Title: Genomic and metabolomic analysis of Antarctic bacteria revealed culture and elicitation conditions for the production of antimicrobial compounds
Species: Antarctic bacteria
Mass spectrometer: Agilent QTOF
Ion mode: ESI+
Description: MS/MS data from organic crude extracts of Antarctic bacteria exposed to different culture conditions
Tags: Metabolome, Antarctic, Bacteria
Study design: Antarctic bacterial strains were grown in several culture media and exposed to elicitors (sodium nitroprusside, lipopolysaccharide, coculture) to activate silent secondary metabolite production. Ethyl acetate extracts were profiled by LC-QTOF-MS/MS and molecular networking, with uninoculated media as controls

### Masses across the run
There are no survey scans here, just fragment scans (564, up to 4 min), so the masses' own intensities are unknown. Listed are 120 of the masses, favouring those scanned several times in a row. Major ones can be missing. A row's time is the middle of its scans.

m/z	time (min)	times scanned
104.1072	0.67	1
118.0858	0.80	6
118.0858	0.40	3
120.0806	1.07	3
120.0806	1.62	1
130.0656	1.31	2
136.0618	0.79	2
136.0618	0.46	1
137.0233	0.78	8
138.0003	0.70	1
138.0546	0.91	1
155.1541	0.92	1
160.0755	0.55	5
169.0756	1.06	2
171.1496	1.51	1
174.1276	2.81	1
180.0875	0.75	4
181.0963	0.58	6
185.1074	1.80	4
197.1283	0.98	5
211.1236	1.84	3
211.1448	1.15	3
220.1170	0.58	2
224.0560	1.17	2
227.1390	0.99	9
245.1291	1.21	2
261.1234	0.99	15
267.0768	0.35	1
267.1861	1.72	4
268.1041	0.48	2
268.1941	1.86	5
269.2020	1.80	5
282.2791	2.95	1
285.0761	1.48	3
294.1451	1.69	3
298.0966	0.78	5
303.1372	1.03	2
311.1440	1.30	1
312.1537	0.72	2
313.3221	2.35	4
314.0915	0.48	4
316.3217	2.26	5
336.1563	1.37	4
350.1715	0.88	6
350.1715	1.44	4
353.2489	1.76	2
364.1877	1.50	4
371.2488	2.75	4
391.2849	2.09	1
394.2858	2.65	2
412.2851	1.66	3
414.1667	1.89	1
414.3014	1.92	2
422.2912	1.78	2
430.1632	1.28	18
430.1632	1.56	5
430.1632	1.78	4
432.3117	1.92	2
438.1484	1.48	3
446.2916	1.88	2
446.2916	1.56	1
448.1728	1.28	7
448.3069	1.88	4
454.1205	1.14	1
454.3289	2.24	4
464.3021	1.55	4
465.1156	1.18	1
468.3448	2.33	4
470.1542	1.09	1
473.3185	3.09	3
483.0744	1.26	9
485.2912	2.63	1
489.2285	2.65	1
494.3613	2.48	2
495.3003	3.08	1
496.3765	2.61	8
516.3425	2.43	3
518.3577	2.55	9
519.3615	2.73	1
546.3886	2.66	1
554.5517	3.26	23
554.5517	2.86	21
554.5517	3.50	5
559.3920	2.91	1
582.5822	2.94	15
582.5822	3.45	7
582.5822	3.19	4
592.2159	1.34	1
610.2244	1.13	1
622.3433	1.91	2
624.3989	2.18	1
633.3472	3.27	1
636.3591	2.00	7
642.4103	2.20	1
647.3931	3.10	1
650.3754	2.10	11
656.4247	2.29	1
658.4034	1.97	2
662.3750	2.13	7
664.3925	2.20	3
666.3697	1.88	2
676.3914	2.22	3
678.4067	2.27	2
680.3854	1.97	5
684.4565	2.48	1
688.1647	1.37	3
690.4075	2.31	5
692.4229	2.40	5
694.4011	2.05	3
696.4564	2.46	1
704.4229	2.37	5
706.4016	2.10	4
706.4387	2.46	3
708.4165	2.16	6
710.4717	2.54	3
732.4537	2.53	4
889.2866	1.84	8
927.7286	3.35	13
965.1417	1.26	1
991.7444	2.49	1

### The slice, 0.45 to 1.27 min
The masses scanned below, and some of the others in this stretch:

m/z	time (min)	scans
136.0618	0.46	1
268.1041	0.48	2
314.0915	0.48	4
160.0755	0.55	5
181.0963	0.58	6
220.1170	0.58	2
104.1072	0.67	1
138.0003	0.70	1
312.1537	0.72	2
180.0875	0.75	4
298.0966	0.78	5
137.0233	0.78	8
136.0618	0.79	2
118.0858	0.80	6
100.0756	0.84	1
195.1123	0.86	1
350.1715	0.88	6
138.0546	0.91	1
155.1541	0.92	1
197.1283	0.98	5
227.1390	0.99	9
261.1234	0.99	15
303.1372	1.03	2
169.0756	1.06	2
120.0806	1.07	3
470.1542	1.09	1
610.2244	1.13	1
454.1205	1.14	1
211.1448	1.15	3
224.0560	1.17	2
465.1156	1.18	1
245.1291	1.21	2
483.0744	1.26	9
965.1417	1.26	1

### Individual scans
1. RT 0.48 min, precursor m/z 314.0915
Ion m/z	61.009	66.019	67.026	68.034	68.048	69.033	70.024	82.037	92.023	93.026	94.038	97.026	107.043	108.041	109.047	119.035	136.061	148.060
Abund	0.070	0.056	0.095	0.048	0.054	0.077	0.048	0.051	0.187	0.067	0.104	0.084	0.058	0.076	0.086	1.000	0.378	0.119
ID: Ion C11H16N5O4S+, likely [M+H]+ of C11H15N5O4S; structure open. Estimated probability 0.95.
Chance of each structure for C11H15N5O4S [M+H]+: 5'-Deoxy-5'-(methylsulfinyl)adenosine, C[S+]([O-])CC1OC(n2cnc3c(N)ncnc32)C(O)C1O 21%; something else 79%
Assigned peaks: 61.009 = C2H5S+; 68.048 = C4H6N+; 69.033 = C4H5O+; 92.023 = C4H2N3+; 94.038 = C4H4N3+; 107.043 = C2H7N2O3+

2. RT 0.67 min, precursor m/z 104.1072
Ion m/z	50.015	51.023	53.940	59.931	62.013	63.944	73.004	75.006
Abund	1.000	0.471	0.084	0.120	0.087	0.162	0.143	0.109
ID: Tentative formulas, best first: C5H14NO+, score 0.24.

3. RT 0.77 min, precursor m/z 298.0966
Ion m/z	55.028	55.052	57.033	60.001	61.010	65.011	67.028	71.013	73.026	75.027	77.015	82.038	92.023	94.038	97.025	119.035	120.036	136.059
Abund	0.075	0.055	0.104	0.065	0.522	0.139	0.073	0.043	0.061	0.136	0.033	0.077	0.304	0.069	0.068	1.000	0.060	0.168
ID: Tentative: 5'-methylthioadenosine (C11H15N5O3S, [M+H]+), CSCC1OC(n2cnc3c(N)ncnc32)C(O)C1O, or a close isomer.
Assigned peaks: 55.028 = C2H3N2+; 61.010 = C2H5S+; 67.028 = C3H3N2+; 71.013 = C3H3O2+; 75.027 = C3H7S+; 92.023 = C4H2N3+; 119.035 = C5H3N4+

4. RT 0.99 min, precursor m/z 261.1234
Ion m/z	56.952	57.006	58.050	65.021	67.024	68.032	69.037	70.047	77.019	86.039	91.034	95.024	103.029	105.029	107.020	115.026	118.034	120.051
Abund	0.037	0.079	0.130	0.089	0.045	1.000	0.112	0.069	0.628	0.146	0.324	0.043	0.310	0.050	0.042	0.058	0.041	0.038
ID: Composition C14H17N2O3+; not identified further. A better scan would help confirm this. Much of the strong signal is not assigned to this ion.

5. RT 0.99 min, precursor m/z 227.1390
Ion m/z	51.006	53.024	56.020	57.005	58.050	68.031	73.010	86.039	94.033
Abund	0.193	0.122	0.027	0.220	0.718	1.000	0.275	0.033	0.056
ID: Best ion formula, uncertain: C11H19N2O3+. A better scan would help confirm this. Much of the strong signal is not assigned to this ion.

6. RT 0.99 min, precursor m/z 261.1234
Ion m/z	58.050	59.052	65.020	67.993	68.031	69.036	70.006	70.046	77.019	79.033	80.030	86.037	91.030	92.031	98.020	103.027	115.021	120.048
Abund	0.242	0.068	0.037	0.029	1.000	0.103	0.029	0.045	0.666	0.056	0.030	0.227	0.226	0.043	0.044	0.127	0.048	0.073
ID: Best ion formula, uncertain: C14H17N2O3+. A better scan would help confirm this. Much of the strong signal is not assigned to this ion.

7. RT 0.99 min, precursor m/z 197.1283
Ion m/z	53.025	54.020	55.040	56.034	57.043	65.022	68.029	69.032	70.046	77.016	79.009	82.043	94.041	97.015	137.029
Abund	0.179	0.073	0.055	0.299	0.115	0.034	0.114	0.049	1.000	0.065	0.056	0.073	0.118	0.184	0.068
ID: Best ion formula, uncertain: C10H17N2O2+. A better scan would help confirm this. Much of the strong signal is not assigned to this ion.

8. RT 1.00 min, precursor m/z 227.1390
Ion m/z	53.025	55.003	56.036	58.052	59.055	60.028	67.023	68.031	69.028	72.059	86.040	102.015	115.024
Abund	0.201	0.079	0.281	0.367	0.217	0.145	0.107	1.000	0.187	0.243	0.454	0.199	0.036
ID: Best ion formula, uncertain: C11H19N2O3+. A better scan would help confirm this. Much of the strong signal is not assigned to this ion.

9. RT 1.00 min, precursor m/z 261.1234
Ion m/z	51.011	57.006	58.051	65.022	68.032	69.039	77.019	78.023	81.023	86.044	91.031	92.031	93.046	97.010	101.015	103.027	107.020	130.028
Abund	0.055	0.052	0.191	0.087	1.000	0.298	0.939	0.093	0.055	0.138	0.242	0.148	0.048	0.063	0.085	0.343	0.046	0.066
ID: Composition C14H17N2O3+; not identified further. A better scan would help confirm this. Much of the strong signal is not assigned to this ion.

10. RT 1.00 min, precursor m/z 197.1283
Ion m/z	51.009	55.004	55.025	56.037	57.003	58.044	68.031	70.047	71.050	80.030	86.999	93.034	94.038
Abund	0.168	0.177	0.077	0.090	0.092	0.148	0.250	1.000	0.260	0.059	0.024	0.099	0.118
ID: Best ion formula, uncertain: C10H17N2O2+. A better scan would help confirm this. Much of the strong signal is not assigned to this ion.

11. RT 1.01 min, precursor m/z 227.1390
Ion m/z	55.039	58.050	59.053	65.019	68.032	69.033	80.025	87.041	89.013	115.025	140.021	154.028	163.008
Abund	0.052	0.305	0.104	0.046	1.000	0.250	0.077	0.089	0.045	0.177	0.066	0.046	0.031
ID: Best ion formula, uncertain: C11H19N2O3+. A better scan would help confirm this. Much of the strong signal is not assigned to this ion.

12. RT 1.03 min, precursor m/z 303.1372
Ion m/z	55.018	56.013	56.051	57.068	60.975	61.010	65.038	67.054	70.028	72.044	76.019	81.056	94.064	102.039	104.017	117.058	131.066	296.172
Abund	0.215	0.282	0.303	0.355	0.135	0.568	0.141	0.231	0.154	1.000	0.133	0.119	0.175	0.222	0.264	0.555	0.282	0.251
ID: Fragments with one fitting formula: 72.044 C3H6NO+, 70.028 C3H4NO+, 56.013 C2H2NO+, 55.018 C3H3O+.

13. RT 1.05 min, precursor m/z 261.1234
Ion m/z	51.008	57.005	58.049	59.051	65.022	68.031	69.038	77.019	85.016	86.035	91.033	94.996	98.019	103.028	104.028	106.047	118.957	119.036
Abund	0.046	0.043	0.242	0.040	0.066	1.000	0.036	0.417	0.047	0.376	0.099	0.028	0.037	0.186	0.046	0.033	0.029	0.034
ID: Best ion formula, uncertain: C14H17N2O3+. A better scan would help confirm this. Much of the strong signal is not assigned to this ion.

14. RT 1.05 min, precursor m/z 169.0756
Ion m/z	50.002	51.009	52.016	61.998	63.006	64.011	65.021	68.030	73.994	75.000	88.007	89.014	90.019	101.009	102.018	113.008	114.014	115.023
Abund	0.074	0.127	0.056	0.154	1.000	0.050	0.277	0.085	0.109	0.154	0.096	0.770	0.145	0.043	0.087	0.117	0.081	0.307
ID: Composition C11H9N2+; not identified further. A better scan would help confirm this. Much of the strong signal is not assigned to this ion.

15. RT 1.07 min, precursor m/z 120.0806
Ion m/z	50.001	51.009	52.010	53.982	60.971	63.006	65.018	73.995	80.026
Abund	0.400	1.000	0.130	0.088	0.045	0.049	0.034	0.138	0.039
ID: Composition C8H10N+; not identified further. Estimated probability 0.99.
Assigned peaks: 50.001 = C3N+ (C5H10 lost)

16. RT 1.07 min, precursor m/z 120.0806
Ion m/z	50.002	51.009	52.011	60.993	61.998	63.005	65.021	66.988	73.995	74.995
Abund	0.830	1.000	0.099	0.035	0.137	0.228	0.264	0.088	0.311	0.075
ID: Composition C8H10N+; not identified further. Estimated probability 0.99.
Assigned peaks: 50.002 = C3N+ (C5H10 lost)

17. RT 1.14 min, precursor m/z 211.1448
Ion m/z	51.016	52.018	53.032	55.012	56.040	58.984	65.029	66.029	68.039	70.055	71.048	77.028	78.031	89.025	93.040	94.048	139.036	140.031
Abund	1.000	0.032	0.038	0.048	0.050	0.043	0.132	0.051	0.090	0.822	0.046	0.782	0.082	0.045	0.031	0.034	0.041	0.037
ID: Best ion formula, uncertain: C11H19N2O2+. A better scan would help confirm this. Much of the strong signal is not assigned to this ion.

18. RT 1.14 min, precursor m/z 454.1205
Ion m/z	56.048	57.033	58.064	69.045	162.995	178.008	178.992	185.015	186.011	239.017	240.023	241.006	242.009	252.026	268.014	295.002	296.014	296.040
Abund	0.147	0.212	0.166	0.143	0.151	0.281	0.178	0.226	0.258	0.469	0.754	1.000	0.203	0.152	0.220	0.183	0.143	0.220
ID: Fragments with one fitting formula: 69.045 C3H5N2+, 58.064 C3H8N+, 57.033 C3H5O+, 56.048 C3H6N+. Tentative formulas, best first: C15H25N3O11P+, score 0.11.

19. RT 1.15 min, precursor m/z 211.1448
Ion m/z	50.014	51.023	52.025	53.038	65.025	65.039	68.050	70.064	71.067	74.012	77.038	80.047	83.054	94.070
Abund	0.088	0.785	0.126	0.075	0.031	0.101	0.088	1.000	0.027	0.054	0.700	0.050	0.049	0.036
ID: [M+H]+ of C11H18N2O2; a weak lead is Cyclo(proline-leucine), CC(C)CC1NC(=O)C2CCCN2C1=O or something close to it. Estimated probability 0.51. Class: Carboxylic acids and derivatives.
Assigned peaks: 51.023 = C4H3+; 53.038 = C4H5+; 65.039 = C5H5+; 68.050 = C4H6N+; 70.064 = C4H8N+; 77.038 = C6H5+

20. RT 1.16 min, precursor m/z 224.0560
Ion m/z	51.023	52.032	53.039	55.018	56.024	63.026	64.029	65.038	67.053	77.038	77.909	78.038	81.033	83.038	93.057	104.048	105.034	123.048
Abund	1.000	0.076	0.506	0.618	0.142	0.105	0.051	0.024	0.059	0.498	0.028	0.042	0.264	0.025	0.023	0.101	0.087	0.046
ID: Ion C10H10NO5+, likely [M+H]+ of C10H9NO5; structure open. Estimated probability 0.82.
Assigned peaks: 51.023 = C4H3+; 53.039 = C4H5+; 55.018 = C3H3O+; 67.053 = C5H7+; 77.038 = C6H5+; 81.033 = C5H5O+; 104.048 = C7H6N+; 105.034 = C7H5O+

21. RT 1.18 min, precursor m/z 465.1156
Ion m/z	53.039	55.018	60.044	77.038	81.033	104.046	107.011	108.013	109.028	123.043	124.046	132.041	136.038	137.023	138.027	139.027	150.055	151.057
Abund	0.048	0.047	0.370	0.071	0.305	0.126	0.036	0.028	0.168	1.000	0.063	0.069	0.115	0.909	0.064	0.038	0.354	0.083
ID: [M+H]+ of C20H20N2O11; best candidate, uncertain: 2,3-dihydroxy-N-benzoylserine dimer, O=C(NC(COC(=O)C(CO)NC(=O)c1cccc(O)c1O)C(=O)O)c1cccc(O)c1O. Estimated probability 0.53.
Chance of each structure for C20H20N2O11 [M+H]+: 2,3-dihydroxy-N-benzoylserine dimer, O=C(NC(COC(=O)C(CO)NC(=O)c1cccc(O)c1O)C(=O)O)c1cccc(O)c1O 53%; O=C(NC(CO)C(=O)N(C(=O)c1cccc(O)c1O)C(CO)C(=O)O)c1cccc(O)c1O 4%; NC(CO)C(=O)OCC(C(=O)O)N(C(=O)c1cccc(O)c1O)C(=O)c1cccc(O)c1O 4%; something else 39%
Assigned peaks: 53.039 = C4H5+; 55.018 = C3H3O+; 60.044 = C2H6NO+; 77.038 = C6H5+; 81.033 = C5H5O+; 109.028 = C6H5O2+; 123.043 = C7H7O2+; 136.038 = C7H6NO2+; 137.023 = C7H5O3+; 150.055 = C8H8NO2+

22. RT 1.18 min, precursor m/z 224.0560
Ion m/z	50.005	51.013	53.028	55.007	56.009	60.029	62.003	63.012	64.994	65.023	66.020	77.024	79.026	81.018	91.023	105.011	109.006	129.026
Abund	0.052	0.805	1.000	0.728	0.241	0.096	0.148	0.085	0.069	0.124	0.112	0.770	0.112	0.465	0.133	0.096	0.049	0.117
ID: Composition C10H10NO5+; not identified further. A better scan would help confirm this.

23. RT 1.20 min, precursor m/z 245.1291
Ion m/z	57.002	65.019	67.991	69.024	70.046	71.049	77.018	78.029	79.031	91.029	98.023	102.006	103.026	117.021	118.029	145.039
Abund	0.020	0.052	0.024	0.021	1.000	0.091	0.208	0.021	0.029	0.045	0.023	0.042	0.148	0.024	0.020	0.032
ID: Best ion formula, uncertain: C14H17N2O2+. A better scan would help confirm this. Much of the strong signal is not assigned to this ion.

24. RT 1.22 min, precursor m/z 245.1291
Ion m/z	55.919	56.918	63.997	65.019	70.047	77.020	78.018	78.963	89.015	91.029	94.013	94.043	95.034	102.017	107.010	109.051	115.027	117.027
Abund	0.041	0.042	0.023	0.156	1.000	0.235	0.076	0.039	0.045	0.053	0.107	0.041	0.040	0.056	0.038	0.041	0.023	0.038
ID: Best ion formula, uncertain: C14H17N2O2+. A better scan would help confirm this. Much of the strong signal is not assigned to this ion.

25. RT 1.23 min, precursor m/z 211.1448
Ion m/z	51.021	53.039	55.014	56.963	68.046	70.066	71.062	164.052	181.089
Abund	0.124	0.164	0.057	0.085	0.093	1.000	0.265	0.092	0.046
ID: Ion C11H19N2O2+, likely [M+H]+ of C11H18N2O2; structure open. A better scan would help confirm this. Estimated probability 0.75.
Chance of each structure for C11H18N2O2 [M+H]+: Cyclo(proline-leucine), CC(C)CC1NC(=O)C2CCCN2C1=O 11%; something else 89%
Assigned peaks: 53.039 = C4H5+; 70.066 = C4H8N+

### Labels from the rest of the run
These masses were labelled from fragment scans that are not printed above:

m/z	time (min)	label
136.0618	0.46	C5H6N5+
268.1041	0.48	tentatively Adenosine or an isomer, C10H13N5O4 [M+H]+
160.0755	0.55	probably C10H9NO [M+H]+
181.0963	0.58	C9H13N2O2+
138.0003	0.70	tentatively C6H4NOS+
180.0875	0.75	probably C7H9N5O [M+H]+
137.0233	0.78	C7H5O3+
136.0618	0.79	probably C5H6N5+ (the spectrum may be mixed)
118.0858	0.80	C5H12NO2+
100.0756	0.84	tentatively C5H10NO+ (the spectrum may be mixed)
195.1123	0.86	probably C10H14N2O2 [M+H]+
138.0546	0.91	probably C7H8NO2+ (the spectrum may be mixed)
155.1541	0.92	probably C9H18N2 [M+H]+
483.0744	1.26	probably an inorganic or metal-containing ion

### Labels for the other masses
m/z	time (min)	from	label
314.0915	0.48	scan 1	probably C11H15N5O4S [M+H]+
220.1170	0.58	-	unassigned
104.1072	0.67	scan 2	unassigned
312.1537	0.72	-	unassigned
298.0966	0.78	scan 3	tentatively 5'-methylthioadenosine or an isomer, C11H15N5O3S [M+H]+
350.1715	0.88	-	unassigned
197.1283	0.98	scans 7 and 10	tentatively C10H17N2O2+ (the spectrum may be mixed)
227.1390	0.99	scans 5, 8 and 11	tentatively C11H19N2O3+ (the spectrum may be mixed)
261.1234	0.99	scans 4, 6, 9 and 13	probably C14H17N2O3+ (the spectrum may be mixed)
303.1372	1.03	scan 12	unassigned
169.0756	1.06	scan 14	probably C11H9N2+ (the spectrum may be mixed)
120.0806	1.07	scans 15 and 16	C8H10N+
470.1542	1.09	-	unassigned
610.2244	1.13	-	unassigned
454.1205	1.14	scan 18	unassigned
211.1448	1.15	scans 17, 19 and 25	tentatively Cyclo(proline-leucine) or an isomer, C11H18N2O2 [M+H]+
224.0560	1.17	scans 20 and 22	probably C10H9NO5 [M+H]+
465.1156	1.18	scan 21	tentatively 2,3-dihydroxy-N-benzoylserine dimer, C20H20N2O11 [M+H]+
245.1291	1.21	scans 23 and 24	tentatively C14H17N2O2+ (the spectrum may be mixed)
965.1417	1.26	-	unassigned